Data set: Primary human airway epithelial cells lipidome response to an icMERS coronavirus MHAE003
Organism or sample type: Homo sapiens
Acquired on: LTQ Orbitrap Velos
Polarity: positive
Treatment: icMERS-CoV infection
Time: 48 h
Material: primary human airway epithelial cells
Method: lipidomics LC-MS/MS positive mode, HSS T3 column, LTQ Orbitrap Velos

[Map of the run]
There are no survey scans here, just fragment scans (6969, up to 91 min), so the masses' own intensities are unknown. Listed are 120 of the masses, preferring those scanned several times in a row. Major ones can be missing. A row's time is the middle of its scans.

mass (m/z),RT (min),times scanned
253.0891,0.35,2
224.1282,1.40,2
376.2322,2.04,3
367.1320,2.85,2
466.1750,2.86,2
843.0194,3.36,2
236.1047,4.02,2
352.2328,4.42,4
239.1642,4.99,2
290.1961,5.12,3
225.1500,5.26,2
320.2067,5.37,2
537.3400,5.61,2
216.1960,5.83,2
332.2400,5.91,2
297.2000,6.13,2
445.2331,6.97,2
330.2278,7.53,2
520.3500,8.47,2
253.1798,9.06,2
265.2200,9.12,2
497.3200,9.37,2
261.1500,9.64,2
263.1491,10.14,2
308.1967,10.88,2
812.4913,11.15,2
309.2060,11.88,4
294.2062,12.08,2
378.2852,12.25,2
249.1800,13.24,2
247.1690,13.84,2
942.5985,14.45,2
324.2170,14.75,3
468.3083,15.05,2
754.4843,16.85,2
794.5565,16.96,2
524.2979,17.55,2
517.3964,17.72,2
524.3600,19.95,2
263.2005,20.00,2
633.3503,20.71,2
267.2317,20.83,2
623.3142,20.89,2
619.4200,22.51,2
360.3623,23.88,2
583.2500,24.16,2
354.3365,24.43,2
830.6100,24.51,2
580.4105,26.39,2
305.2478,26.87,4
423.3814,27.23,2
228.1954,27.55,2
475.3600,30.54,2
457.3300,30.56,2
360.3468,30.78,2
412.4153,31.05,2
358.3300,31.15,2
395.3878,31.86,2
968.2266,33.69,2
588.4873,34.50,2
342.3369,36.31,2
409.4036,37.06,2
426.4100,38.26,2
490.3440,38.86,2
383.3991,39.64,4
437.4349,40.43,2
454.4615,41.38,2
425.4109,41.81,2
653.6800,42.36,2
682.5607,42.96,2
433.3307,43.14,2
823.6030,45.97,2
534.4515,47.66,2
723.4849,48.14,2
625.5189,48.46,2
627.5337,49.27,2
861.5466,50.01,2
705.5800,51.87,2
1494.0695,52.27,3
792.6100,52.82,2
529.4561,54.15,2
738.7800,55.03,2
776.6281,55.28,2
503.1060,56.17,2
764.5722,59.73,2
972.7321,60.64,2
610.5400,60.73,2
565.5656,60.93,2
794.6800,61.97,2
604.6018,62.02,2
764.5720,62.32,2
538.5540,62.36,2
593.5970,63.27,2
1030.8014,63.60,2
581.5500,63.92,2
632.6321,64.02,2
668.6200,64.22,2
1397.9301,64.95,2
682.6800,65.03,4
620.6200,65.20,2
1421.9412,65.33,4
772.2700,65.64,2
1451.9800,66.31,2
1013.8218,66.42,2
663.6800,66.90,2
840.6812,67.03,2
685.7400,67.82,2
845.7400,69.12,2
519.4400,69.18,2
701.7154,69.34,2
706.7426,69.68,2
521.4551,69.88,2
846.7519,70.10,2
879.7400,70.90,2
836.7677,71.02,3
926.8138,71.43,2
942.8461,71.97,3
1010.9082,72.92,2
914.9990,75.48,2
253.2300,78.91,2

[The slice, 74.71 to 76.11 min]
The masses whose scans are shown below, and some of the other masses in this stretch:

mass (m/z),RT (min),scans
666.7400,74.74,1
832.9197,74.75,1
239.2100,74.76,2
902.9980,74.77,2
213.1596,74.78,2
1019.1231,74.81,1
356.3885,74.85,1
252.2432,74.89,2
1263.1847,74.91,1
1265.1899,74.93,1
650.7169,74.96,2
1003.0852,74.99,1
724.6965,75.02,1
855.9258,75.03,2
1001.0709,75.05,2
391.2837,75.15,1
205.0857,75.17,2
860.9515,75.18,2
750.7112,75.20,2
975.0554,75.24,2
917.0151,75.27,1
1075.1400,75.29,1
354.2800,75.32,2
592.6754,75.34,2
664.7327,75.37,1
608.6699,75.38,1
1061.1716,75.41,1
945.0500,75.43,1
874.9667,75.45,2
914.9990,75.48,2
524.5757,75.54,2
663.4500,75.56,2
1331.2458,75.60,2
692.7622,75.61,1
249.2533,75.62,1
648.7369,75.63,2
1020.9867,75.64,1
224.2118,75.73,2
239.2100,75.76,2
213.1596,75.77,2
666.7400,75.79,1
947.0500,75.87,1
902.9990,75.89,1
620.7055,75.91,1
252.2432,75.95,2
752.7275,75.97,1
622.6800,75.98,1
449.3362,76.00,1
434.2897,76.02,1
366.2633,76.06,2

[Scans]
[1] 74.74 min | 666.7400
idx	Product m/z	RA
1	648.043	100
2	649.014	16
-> Reads as inorganic or metal-containing ion. This scan alone may not settle the call. (p = 0.78)

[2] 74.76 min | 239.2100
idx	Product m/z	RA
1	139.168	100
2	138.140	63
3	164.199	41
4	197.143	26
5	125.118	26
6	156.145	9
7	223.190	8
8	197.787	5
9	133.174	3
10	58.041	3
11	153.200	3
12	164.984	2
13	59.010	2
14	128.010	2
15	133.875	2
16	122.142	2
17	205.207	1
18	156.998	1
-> The ion is C14H27N2O+. This scan alone may not settle the call. Some main peaks are unassigned, so the spectrum may be mixed.

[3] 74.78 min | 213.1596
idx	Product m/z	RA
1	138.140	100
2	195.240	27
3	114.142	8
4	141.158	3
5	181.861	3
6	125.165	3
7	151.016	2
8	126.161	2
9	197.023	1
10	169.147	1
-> C11H21N2O2+; most likely C11H20N2O2 as [M+H]+. No structure assigned. This scan alone may not settle the call. (p = 0.84)

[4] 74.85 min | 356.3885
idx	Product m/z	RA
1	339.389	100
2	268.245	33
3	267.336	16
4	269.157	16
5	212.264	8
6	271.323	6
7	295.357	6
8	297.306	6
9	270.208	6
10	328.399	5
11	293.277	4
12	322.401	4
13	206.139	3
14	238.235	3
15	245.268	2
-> Best ion formula, uncertain: C23H50NO+. This scan alone may not settle the call. Some main peaks are unassigned, so the spectrum may be mixed.

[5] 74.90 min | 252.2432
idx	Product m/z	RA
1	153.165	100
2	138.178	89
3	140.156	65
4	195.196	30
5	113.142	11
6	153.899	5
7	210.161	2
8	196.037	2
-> The ion is C15H30N3+. This scan alone may not settle the call. Some main peaks are unassigned, so the spectrum may be mixed.

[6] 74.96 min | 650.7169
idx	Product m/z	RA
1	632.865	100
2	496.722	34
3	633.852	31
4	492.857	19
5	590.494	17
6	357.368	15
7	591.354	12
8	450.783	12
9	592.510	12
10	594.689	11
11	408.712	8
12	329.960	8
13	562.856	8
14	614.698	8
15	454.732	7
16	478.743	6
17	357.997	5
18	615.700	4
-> Reads as inorganic or metal-containing ion. (p = 0.65)

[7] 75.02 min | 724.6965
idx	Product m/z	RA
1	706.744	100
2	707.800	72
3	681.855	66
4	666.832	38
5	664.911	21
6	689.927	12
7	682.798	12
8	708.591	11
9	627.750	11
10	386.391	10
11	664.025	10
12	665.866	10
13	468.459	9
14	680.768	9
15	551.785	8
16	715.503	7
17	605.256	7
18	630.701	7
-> Best ion formula, uncertain: C49H90NO2+. This scan alone may not settle the call. Some main peaks are unassigned, so the spectrum may be mixed.

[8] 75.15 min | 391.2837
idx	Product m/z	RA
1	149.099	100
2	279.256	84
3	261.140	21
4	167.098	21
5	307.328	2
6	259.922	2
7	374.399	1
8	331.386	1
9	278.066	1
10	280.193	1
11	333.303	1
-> The ion is C24H39O4+. This scan alone may not settle the call. Some main peaks are unassigned, so the spectrum may be mixed.

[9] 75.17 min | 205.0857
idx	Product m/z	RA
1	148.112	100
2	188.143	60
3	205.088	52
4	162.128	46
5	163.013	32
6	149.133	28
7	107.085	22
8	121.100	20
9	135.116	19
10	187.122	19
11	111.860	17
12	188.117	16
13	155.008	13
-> Best ion formula, uncertain: C12H13O3+. This scan alone may not settle the call.

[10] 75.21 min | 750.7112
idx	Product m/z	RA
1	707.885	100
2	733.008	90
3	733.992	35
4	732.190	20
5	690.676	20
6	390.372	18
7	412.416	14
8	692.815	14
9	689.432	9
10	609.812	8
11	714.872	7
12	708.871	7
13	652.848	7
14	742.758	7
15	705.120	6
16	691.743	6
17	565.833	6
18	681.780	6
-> Best ion formula, uncertain: C51H92NO2+.

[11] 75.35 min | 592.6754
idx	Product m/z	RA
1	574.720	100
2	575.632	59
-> Best ion formula, uncertain: C41H86N+. This scan alone may not settle the call.

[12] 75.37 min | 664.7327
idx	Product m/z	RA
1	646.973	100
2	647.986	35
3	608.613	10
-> Reads as inorganic or metal-containing ion. This scan alone may not settle the call. (p = 0.78)

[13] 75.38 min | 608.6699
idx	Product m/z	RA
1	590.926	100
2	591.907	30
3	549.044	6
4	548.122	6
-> Best ion formula, uncertain: C41H86NO+. This scan alone may not settle the call.

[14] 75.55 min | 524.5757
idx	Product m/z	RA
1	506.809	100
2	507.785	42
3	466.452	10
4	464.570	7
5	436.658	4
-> Best ion formula, uncertain: C35H74NO+.

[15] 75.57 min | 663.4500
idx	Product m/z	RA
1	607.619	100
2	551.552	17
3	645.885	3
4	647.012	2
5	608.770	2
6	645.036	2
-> Best ion formula, uncertain: C42H64O4P+. This scan alone may not settle the call. Some main peaks are unassigned, so the spectrum may be mixed.

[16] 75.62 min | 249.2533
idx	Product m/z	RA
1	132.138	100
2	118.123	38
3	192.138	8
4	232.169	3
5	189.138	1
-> Small ions: 132.138 C7H18NO+, 118.123 C6H16NO+.

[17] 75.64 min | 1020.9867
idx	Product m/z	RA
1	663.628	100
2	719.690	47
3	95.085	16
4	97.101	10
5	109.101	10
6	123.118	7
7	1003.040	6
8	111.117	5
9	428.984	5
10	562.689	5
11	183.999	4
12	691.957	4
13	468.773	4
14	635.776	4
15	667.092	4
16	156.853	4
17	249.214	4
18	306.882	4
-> Lipid: TG 62:0 (C65H126O6, [M+NH4]+).
Annotated peaks:
- 95.085: C7H11+
- 97.101: C7H13+
- 109.101: C8H13+
- 111.117: C8H15+
- 123.118: C9H15+
- 663.628: C43H83O4+
- 719.690: C47H91O4+

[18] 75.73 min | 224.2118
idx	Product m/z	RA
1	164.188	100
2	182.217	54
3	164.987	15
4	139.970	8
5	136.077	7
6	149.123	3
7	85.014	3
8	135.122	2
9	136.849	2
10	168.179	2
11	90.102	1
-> The ion is C13H26N3+. This scan alone may not settle the call. Some main peaks are unassigned, so the spectrum may be mixed.

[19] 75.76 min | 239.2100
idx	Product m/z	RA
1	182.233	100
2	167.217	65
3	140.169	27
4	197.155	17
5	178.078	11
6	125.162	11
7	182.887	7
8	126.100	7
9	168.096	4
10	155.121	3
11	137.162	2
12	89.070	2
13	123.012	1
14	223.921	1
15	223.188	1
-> The ion is C14H27N2O+. This scan alone may not settle the call. Some main peaks are unassigned, so the spectrum may be mixed.

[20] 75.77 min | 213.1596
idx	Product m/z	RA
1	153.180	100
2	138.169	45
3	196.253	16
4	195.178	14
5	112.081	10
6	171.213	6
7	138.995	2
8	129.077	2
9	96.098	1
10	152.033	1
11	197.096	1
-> The ion is C11H21N2O2+. This scan alone may not settle the call. Some main peaks are unassigned, so the spectrum may be mixed.

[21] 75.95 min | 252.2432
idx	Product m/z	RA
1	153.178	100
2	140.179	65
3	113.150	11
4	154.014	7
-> The ion is C15H30N3+. This scan alone may not settle the call. Some main peaks are unassigned, so the spectrum may be mixed.

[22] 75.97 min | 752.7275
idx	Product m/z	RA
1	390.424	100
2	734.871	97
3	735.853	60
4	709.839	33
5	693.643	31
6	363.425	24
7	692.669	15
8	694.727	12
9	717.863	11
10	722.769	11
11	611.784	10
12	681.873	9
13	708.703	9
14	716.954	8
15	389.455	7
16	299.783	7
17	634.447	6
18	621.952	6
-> A weak lead: CE 24:1, C51H90O2, [M+NH4]+.

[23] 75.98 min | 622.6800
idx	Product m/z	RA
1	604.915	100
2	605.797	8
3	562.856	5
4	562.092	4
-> Reads as inorganic or metal-containing ion. (p = 0.65)

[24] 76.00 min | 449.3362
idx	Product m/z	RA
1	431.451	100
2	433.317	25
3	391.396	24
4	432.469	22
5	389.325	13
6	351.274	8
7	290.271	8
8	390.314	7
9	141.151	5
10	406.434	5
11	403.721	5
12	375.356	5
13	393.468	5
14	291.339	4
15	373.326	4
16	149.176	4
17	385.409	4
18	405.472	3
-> Best ion formula, uncertain: C26H45N2O4+. This scan alone may not settle the call. Some main peaks are unassigned, so the spectrum may be mixed.

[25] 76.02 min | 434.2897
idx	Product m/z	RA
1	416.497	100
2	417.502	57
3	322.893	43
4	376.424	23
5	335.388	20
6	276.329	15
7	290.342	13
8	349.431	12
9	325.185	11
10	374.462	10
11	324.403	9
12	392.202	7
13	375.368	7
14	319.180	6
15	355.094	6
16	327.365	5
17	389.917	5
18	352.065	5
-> Best ion formula, uncertain: C25H40NO5+. Some main peaks are unassigned, so the spectrum may be mixed.

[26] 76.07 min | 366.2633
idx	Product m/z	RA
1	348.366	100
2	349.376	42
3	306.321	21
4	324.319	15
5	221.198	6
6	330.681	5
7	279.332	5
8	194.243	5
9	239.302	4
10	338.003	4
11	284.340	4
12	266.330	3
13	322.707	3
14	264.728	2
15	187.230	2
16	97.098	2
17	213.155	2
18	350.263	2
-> Best ion formula, uncertain: C21H36NO4+. This scan alone may not settle the call. Some main peaks are unassigned, so the spectrum may be mixed.

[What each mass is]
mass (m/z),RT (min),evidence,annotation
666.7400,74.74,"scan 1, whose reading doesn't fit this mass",unassigned
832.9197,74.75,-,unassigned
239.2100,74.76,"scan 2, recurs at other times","probably C14H27N2O+ (the spectrum may be mixed) (perhaps background, or a peak's tail)"
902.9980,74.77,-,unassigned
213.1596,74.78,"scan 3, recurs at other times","probably C11H20N2O2 [M+H]+ (perhaps background, or a peak's tail)"
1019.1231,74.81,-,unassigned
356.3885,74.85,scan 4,tentatively C23H50NO+ (the spectrum may be mixed)
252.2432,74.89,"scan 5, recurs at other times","probably C15H30N3+ (the spectrum may be mixed) (perhaps background, or a peak's tail)"
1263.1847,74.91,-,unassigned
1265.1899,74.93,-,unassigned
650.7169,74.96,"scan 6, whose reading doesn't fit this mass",unassigned
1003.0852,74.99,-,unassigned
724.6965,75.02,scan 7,tentatively C49H90NO2+ (the spectrum may be mixed)
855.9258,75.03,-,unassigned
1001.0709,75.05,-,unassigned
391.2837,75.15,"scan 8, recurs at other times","probably C24H39O4+ (the spectrum may be mixed) (perhaps background, or a peak's tail)"
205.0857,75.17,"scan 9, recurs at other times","tentatively C12H13O3+ (perhaps background, or a peak's tail)"
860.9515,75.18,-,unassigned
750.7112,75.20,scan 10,tentatively C51H92NO2+
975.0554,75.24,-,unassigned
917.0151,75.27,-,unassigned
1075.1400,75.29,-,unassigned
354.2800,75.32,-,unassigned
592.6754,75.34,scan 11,tentatively C41H86N+
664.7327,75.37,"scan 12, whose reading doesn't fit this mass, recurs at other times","unassigned (perhaps background, or a peak's tail)"
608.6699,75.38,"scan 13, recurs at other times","tentatively C41H86NO+ (perhaps background, or a peak's tail)"
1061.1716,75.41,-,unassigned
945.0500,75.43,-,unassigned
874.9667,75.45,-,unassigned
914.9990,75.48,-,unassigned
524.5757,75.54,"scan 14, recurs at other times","tentatively C35H74NO+ (perhaps background, or a peak's tail)"
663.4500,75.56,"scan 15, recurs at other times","tentatively C42H64O4P+ (the spectrum may be mixed) (perhaps background, or a peak's tail)"
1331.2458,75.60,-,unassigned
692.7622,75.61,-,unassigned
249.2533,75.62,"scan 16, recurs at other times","unassigned (perhaps background, or a peak's tail)"
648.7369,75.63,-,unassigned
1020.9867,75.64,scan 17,"TG 62:0, C65H126O6 [M+NH4]+"
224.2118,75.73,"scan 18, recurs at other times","probably C13H26N3+ (the spectrum may be mixed) (perhaps background, or a peak's tail)"
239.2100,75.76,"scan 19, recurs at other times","probably C14H27N2O+ (the spectrum may be mixed) (perhaps background, or a peak's tail)"
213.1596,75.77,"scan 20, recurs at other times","probably C11H21N2O2+ (the spectrum may be mixed) (perhaps background, or a peak's tail)"
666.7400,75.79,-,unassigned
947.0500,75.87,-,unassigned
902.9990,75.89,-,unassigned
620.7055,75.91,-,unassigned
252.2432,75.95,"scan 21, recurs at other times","probably C15H30N3+ (the spectrum may be mixed) (perhaps background, or a peak's tail)"
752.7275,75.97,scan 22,"tentatively CE 24:1, C51H90O2 [M+NH4]+"
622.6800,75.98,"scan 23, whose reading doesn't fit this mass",unassigned
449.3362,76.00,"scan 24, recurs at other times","tentatively C26H45N2O4+ (the spectrum may be mixed) (perhaps background, or a peak's tail)"
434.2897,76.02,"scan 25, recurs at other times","tentatively C25H40NO5+ (the spectrum may be mixed) (perhaps background, or a peak's tail)"
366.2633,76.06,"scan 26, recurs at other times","tentatively C21H36NO4+ (the spectrum may be mixed) (perhaps background, or a peak's tail)"